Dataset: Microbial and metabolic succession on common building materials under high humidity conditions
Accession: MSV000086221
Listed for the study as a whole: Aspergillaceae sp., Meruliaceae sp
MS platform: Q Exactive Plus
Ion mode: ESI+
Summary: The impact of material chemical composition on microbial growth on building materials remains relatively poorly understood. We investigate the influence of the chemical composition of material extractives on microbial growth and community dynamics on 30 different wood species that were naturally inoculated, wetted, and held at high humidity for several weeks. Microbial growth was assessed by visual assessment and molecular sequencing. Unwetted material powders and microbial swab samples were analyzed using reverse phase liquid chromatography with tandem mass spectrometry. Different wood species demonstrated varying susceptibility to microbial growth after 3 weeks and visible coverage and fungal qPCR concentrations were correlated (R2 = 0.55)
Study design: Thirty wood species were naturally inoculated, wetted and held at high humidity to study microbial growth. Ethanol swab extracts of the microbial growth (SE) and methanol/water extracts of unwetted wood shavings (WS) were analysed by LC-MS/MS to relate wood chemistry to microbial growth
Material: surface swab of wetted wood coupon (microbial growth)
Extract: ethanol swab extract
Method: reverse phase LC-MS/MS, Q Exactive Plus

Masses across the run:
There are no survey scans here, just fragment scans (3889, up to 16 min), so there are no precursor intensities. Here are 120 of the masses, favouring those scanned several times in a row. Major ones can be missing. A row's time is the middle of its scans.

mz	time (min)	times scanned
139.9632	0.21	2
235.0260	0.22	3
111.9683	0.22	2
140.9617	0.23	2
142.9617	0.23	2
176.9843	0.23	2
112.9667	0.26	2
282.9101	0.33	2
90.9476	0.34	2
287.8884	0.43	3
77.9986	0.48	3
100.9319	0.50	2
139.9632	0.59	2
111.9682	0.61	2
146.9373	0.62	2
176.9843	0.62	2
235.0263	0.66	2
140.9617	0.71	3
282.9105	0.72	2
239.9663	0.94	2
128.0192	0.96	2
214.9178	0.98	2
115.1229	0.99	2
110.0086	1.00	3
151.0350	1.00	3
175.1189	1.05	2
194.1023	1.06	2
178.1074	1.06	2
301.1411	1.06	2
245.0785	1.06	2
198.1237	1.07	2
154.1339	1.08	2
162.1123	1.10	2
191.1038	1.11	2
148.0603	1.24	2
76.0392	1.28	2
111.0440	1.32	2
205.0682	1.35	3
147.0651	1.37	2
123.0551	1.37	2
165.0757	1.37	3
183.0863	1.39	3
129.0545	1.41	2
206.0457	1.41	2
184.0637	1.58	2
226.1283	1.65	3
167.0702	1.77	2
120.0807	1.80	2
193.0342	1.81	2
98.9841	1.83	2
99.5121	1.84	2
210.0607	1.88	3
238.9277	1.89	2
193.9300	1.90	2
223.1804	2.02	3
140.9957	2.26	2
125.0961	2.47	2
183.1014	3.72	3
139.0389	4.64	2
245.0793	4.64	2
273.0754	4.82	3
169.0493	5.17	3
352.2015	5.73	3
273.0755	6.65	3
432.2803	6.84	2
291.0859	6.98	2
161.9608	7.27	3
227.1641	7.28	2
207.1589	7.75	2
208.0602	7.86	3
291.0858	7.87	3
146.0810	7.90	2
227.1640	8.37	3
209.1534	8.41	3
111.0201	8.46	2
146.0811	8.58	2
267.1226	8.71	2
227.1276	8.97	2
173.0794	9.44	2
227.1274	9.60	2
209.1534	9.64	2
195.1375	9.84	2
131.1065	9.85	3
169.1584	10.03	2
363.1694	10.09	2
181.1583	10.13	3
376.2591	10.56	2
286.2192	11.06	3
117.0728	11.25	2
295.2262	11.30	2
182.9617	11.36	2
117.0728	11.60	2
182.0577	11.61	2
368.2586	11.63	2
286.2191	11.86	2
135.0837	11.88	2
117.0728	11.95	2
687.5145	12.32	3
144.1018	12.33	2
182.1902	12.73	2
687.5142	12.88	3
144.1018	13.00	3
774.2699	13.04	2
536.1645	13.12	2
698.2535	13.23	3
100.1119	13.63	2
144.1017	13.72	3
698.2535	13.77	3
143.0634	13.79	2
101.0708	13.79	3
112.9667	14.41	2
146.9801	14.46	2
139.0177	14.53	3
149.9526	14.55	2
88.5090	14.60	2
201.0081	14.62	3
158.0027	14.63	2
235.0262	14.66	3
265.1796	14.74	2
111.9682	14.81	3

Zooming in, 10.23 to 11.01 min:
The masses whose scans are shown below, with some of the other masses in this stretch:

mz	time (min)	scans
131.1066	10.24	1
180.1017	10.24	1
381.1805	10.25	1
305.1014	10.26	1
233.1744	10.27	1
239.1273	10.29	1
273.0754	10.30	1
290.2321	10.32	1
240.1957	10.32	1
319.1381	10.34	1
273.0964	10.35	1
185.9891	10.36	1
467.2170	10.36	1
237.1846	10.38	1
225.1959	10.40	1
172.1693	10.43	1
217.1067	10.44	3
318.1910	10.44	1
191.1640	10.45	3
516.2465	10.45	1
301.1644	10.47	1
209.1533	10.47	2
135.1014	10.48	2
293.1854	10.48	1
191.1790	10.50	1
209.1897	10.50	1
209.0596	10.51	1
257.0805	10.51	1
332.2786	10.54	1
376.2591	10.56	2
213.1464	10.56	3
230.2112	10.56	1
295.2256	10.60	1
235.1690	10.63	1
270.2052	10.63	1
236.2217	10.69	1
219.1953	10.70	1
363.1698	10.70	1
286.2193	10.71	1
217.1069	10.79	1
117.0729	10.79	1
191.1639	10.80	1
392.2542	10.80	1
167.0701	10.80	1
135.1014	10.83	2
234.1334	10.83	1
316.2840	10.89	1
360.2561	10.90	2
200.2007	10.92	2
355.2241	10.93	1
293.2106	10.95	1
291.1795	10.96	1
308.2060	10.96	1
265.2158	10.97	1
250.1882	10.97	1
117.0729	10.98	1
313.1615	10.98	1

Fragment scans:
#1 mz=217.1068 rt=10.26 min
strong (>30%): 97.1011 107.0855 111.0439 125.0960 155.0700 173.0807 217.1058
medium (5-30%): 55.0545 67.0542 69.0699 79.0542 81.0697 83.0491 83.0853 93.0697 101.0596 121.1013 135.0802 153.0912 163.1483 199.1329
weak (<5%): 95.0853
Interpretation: The ion is C10H17O5+. Estimated probability 0.93.
Peak assignments:
55.0545 = C4H7+
67.0542 = C5H7+
69.0699 = C5H9+
79.0542 = C6H7+
81.0697 = C6H9+
83.0491 = C5H7O+
83.0853 = C6H11+
93.0697 = C7H9+
95.0853 = C7H11+
97.1011 = C7H13+
101.0596 = C5H9O2+
107.0855 = C8H11+
111.0439 = C6H7O2+
121.1013 = C9H13+ loss of CH4O5
125.0960 = C8H13O+ loss of C2H4O4
135.0802 = C9H11O+
153.0912 = C9H13O2+ loss of CH2O2 + H2O
155.0700 = C8H11O3+ loss of C2H6O2
173.0807 = C8H13O4+ loss of C2H4O
217.1058 = C10H17O5+ precursor

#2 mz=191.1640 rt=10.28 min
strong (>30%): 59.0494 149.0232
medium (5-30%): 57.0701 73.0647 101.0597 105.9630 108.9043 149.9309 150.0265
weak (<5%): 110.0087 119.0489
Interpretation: Likely formula C10H22O3 ([M+H]+, ion C10H23O3+). Estimated probability 0.96. Likely class: Organooxygen compounds.
Possible structures for C10H22O3 [M+H]+ (probability):
1-(1-butoxypropan-2-yloxy)propan-2-ol, CCCCOCC(C)OCC(C)O (0.17)
3-(3-butoxypropoxy)propan-1-ol, CCCCOCCCOCCCO (in silico) (0.03)
something else (0.80)
Peak assignments:
57.0701 = C4H9+
59.0494 = C3H7O+
73.0647 = C4H9O+
101.0597 = C5H9O2+

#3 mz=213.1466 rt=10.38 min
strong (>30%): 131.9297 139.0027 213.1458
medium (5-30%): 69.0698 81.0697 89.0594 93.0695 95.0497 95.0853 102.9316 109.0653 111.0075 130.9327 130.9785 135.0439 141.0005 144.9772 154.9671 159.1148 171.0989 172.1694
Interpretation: Ion formula probably C10H22NaO3+. Another ion of the same compound would help confirm this. Much of the strong signal is not assigned to this ion.

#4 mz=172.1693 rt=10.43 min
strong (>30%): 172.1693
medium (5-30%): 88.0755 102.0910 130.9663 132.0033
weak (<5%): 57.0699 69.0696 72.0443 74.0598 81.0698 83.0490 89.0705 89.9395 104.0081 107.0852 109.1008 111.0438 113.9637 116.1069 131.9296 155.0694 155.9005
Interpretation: Likely formula C10H21NO ([M+H]+, ion C10H22NO+). Estimated probability 0.96.
Possible structures for C10H21NO [M+H]+ (probability):
Decanamide, CCCCCCCCCC(N)=O (0.23)
something else (0.77)
Peak assignments:
57.0699 = C4H9+
69.0696 = C5H9+
72.0443 = C3H6NO+
74.0598 = C3H8NO+ loss of C7H14
81.0698 = C6H9+
83.0490 = C5H7O+
88.0755 = C4H10NO+ loss of C6H12
102.0910 = C5H12NO+ loss of C5H10
109.1008 = C8H13+
116.1069 = C6H14NO+ loss of C4H8
172.1693 = C10H22NO+ precursor

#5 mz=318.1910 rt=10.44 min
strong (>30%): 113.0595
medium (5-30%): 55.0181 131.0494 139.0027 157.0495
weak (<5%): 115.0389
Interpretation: Likely formula C15H24O6 ([M+NH4]+, ion C15H28NO6+). Estimated probability 0.94.
Possible structures for C15H24O6 [M+NH4]+ (probability):
2-[2-(2-prop-2-enoyloxypropoxy)propoxy]propyl prop-2-enoate, C=CC(=O)OCC(C)OCC(C)OCC(C)OC(=O)C=C (0.21)
C=CC(=O)OCC(C)OCC(C)OC(C)COC(=O)C=C (0.18)
C=CC(=O)OC(C)COCC(C)OCC(C)OC(=O)C=C (0.05)
something else (0.56)
Peak assignments:
55.0181 = C3H3O+
113.0595 = C6H9O2+
115.0389 = C5H7O3+
131.0494 = C9H7O+
157.0495 = C7H9O4+

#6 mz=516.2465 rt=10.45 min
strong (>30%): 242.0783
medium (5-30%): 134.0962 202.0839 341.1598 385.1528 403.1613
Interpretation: Ion formula probably C28H33F3N3O3+. Estimated probability 0.52.
Peak assignments:
134.0962 = C9H12N+
202.0839 = C10H11F3N+
341.1598 = C18H22F3NO2+•
385.1528 = C22H20F3N2O+

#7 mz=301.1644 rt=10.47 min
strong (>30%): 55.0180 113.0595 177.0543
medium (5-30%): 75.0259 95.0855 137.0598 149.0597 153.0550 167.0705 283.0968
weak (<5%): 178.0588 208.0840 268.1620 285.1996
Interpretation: The ion is C15H25O6+. Another ion of the same compound would help confirm this. Estimated probability 0.97.
Peak assignments:
55.0180 = C3H3O+
95.0855 = C7H11+
113.0595 = C6H9O2+
137.0598 = C8H9O2+
149.0597 = C9H9O2+
153.0550 = C8H9O3+
167.0705 = C9H11O3+

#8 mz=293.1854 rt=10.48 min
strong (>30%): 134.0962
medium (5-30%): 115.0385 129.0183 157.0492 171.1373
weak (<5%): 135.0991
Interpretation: Likely formula C16H24N2O3 ([M+H]+, ion C16H25N2O3+). Estimated probability 0.95.
Peak assignments:
115.0385 = C5H7O3+
134.0962 = C9H12N+
171.1373 = C10H19O2+

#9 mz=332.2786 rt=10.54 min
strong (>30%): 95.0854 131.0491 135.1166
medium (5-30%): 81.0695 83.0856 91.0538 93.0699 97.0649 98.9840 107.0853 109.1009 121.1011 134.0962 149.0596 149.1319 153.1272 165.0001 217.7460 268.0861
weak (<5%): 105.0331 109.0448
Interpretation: The ion is C18H38NO4+. Estimated probability 0.94.
Peak assignments:
81.0695 = C6H9+
83.0856 = C6H11+
91.0538 = C7H7+
93.0699 = C7H9+
95.0854 = C7H11+
97.0649 = C6H9O+
105.0331 = C7H5O+
107.0853 = C8H11+
109.1009 = C8H13+
121.1011 = C9H13+
135.1166 = C10H15+
149.1319 = C11H17+
153.1272 = C10H17O+

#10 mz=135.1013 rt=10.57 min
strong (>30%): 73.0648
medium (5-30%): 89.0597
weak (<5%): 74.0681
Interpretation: The ion is C6H15O3+. Estimated probability 1.00. Likely class: Organooxygen compounds.
Peak assignments:
73.0648 = C4H9O+ loss of C2H6O2
89.0597 = C4H9O2+ loss of C2H6O

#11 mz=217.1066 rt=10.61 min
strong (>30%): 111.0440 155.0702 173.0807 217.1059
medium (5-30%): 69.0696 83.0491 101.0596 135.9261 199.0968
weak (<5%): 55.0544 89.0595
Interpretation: The ion is C10H17O5+. Estimated probability 0.93.
Peak assignments:
55.0544 = C4H7+
69.0696 = C5H9+
83.0491 = C5H7O+
89.0595 = C4H9O2+
101.0596 = C5H9O2+
111.0440 = C6H7O2+
155.0702 = C8H11O3+ loss of C2H6O2
173.0807 = C8H13O4+ loss of C2H4O
199.0968 = C10H15O4+ loss of H2O
217.1059 = C10H17O5+ precursor

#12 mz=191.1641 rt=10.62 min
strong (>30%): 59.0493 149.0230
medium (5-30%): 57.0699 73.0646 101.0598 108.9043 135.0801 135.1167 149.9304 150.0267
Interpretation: Likely formula C10H22O3 ([M+H]+, ion C10H23O3+). Estimated probability 0.96. Likely class: Organooxygen compounds.
Possible structures for C10H22O3 [M+H]+ (probability):
1-(1-butoxypropan-2-yloxy)propan-2-ol, CCCCOCC(C)OCC(C)O (0.17)
3-(3-butoxypropoxy)propan-1-ol, CCCCOCCCOCCCO (in silico) (0.03)
something else (0.80)
Peak assignments:
57.0699 = C4H9+
59.0493 = C3H7O+
73.0646 = C4H9O+
101.0598 = C5H9O2+

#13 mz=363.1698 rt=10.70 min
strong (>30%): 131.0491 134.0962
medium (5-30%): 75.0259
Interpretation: Candidate ion formulas, none certain: C22H23N2O3+, score 0.80. The first would be C22H22N2O3 as [M+H]+. If C22H23N2O3+: peaks explained: 134.0962 C9H12N+, 131.0491 C9H7O+.

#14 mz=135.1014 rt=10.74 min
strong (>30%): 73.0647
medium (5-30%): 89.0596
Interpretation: The ion is C6H15O3+. Estimated probability 1.00. Likely class: Organooxygen compounds.
Peak assignments:
73.0647 = C4H9O+ loss of C2H6O2
89.0596 = C4H9O2+ loss of C2H6O

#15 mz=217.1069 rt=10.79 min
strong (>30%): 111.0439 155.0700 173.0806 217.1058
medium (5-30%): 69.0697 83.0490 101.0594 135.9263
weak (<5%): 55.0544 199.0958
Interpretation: The ion is C10H17O5+. Estimated probability 0.99.
Peak assignments:
55.0544 = C4H7+
69.0697 = C5H9+
83.0490 = C5H7O+
101.0594 = C5H9O2+
111.0439 = C6H7O2+
155.0700 = C8H11O3+ loss of C2H6O2
173.0806 = C8H13O4+ loss of C2H4O
199.0958 = C10H15O4+ loss of H2O
217.1058 = C10H17O5+ precursor

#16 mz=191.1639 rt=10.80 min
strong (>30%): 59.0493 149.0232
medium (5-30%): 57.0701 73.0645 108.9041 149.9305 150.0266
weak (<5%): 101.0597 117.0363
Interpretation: Likely formula C10H22O3 ([M+H]+, ion C10H23O3+). Estimated probability 0.97. Likely class: Organooxygen compounds.
Possible structures for C10H22O3 [M+H]+ (probability):
1-(1-butoxypropan-2-yloxy)propan-2-ol, CCCCOCC(C)OCC(C)O (0.17)
3-(3-butoxypropoxy)propan-1-ol, CCCCOCCCOCCCO (in silico) (0.03)
something else (0.80)
Peak assignments:
57.0701 = C4H9+
59.0493 = C3H7O+
73.0645 = C4H9O+
101.0597 = C5H9O2+

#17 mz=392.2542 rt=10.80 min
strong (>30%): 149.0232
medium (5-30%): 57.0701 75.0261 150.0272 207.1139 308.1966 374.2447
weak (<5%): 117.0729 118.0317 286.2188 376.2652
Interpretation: Ion formula probably C21H34N3O4+. Estimated probability 0.58.
Peak assignments:
57.0701 = C4H9+
149.0232 = C8H5O3+
308.1966 = C16H26N3O3+ loss of C5H8O
374.2447 = C21H32N3O3+ loss of H2O

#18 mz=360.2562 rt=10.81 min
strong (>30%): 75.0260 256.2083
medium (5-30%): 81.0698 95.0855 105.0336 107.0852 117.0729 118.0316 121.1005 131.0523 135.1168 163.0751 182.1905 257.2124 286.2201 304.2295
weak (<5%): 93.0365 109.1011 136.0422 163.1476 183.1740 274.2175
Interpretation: Formula only (level 4): C19H37NO3S, [M+H]+.
Peak assignments:
75.0260 = C3H7S+
81.0698 = C6H9+
93.0365 = C3H9OS+
95.0855 = C7H11+
105.0336 = C7H5O+
107.0852 = C8H11+
109.1011 = C8H13+
117.0729 = C6H13S+
118.0316 = C4H8NOS+
121.1005 = C9H13+
131.0523 = C6H11OS+
135.1168 = C10H15+
136.0422 = C4H10NO2S+
163.0751 = C10H11O2+
163.1476 = C12H19+
182.1905 = C12H24N+
183.1740 = C12H23O+
256.2083 = C15H30NS+
286.2201 = C16H32NOS+ loss of C3H6O2
304.2295 = C16H34NO2S+ loss of C3H4O

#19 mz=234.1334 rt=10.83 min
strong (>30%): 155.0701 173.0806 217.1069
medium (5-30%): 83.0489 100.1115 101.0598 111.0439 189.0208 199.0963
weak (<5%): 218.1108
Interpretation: The ion is C10H20NO5+. Estimated probability 1.00.
Peak assignments:
83.0489 = C5H7O+
101.0598 = C5H9O2+
111.0439 = C6H7O2+
155.0701 = C8H11O3+
173.0806 = C8H13O4+ loss of C2H7NO
199.0963 = C10H15O4+ loss of H2O + NH3
217.1069 = C10H17O5+ loss of NH3

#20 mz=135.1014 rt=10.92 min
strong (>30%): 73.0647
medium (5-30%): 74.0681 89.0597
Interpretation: The ion is C6H15O3+. Estimated probability 1.00. Likely class: Organooxygen compounds.
Peak assignments:
73.0647 = C4H9O+ loss of C2H6O2
89.0597 = C4H9O2+ loss of C2H6O

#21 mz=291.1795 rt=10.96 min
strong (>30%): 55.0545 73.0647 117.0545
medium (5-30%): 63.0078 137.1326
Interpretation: Likely formula C14H26O6 ([M+H]+, ion C14H27O6+). Estimated probability 0.95.
Possible structures for C14H26O6 [M+H]+ (probability):
CC(OC(=O)OC(C)(C)C)C(C)OC(=O)OC(C)(C)C (0.08)
CC(C)COC(=O)OC(C)C(C)OC(=O)OCC(C)C (0.04)
butan-2-yl 3-butan-2-yloxycarbonyloxybutan-2-yl carbonate, CCC(C)OC(=O)OC(C)C(C)OC(=O)OC(C)CC (0.04)
something else (0.84)
Peak assignments:
55.0545 = C4H7+
63.0078 = CH3O3+
73.0647 = C4H9O+
117.0545 = C5H9O3+
137.1326 = C10H17+

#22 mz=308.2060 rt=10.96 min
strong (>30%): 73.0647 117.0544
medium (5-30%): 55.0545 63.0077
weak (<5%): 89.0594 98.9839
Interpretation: Comes out with scan 21, and the two masses fit one molecule, C14H26O6, as [M+H]+ there and [M+NH4]+ here. So this ion is probably C14H30NO6+.
Possible structures for C14H26O6 [M+NH4]+ (probability):
CC(OC(=O)OC(C)(C)C)C(C)OC(=O)OC(C)(C)C (0.11)
CC(C)(C)OC(=O)OCCCCOC(=O)OC(C)(C)C (in silico) (0.08)
butan-2-yl 3-butan-2-yloxycarbonyloxybutan-2-yl carbonate, CCC(C)OC(=O)OC(C)C(C)OC(=O)OC(C)CC (0.04)
something else (0.77)
Peak assignments:
55.0545 = C4H7+
63.0077 = CH3O3+
73.0647 = C4H9O+
89.0594 = C4H9O2+
117.0544 = C5H9O3+

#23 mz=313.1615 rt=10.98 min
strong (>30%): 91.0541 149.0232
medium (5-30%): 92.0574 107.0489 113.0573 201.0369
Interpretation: Appears at about the same time as scan 21, and the two masses fit one molecule, C14H26O6, as [M+H]+ there and [M+Na]+ here. From this scan alone: Low-mass fragments fit 107.0489 C7H7O+, 91.0541 C7H7+. Commonly read as 91.0541 (benzyl or tropylium), though other structures fit.

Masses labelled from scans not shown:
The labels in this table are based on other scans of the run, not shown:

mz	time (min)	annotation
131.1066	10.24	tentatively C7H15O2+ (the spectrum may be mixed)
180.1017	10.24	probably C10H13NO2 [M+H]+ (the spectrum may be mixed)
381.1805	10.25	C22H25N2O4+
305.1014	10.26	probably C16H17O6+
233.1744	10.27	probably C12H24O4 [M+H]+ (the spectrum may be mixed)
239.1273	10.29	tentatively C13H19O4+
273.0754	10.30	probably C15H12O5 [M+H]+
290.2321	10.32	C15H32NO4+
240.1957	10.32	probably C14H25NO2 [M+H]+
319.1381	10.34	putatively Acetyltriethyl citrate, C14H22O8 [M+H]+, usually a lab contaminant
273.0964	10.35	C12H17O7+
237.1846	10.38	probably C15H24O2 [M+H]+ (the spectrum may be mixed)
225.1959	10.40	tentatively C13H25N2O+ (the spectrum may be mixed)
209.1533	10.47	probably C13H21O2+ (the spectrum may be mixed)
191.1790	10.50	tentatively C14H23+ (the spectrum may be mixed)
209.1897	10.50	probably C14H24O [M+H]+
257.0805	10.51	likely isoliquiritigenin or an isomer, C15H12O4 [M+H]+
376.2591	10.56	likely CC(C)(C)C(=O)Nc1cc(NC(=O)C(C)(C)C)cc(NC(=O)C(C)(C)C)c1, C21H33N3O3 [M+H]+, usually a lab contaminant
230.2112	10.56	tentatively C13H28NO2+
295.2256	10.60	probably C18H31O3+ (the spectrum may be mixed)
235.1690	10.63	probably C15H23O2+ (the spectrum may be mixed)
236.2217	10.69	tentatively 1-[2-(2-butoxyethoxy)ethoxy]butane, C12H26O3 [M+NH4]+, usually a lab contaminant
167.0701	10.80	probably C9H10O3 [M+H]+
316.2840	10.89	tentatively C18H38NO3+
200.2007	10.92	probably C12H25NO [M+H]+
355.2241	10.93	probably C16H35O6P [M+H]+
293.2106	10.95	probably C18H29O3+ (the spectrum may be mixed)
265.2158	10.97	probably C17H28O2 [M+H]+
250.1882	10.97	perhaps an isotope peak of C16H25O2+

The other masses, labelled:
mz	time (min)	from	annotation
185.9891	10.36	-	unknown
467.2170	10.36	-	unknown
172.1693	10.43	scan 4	probably C10H21NO [M+H]+
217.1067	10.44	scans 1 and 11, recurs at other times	C10H17O5+ (perhaps background, or a peak's tail)
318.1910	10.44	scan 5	probably C15H24O6 [M+NH4]+
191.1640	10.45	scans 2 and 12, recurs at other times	probably C10H22O3 [M+H]+ (perhaps background, or a peak's tail)
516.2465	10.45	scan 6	tentatively C28H33F3N3O3+
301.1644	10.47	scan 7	probably C15H25O6+
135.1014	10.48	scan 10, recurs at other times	C6H15O3+ (perhaps background, or a peak's tail)
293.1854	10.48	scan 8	probably C16H24N2O3 [M+H]+
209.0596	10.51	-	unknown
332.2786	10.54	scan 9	C18H38NO4+
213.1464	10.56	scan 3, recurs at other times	tentatively C10H22NaO3+ (the spectrum may be mixed) (perhaps background, or a peak's tail)
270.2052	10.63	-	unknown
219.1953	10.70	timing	probably [M+H]+ of the molecule that gives 236.2217 (tentatively 1-[2-(2-butoxyethoxy)ethoxy]butane), usually a lab contaminant
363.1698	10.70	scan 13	unknown
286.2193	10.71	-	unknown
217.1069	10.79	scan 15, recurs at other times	C10H17O5+ (perhaps background, or a peak's tail)
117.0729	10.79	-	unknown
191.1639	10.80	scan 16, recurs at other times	probably C10H22O3 [M+H]+ (perhaps background, or a peak's tail)
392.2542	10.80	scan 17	tentatively C21H34N3O4+
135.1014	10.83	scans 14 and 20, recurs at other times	C6H15O3+ (perhaps background, or a peak's tail)
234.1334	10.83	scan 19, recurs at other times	C10H20NO5+ (perhaps background, or a peak's tail)
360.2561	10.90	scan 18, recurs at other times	probably C19H37NO3S [M+H]+ (perhaps background, or a peak's tail)
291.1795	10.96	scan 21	probably C14H26O6 [M+H]+
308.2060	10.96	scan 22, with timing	probably [M+NH4]+ of the molecule that gives 291.1795 (C14H26O6)
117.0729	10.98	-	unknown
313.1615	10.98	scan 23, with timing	probably [M+Na]+ of the molecule that gives 291.1795 (C14H26O6)

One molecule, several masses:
- At 10.69 min, 2 masses probably come from one molecule, tentatively 1-[2-(2-butoxyethoxy)ethoxy]butane (C12H26O3), usually a lab contaminant: 236.2217 [M+NH4]+ and 219.1953 [M+H]+.
- At 10.96 min, 3 masses probably come from one molecule, C14H26O6: 291.1795 [M+H]+, 313.1615 [M+Na]+ and 308.2060 [M+NH4]+.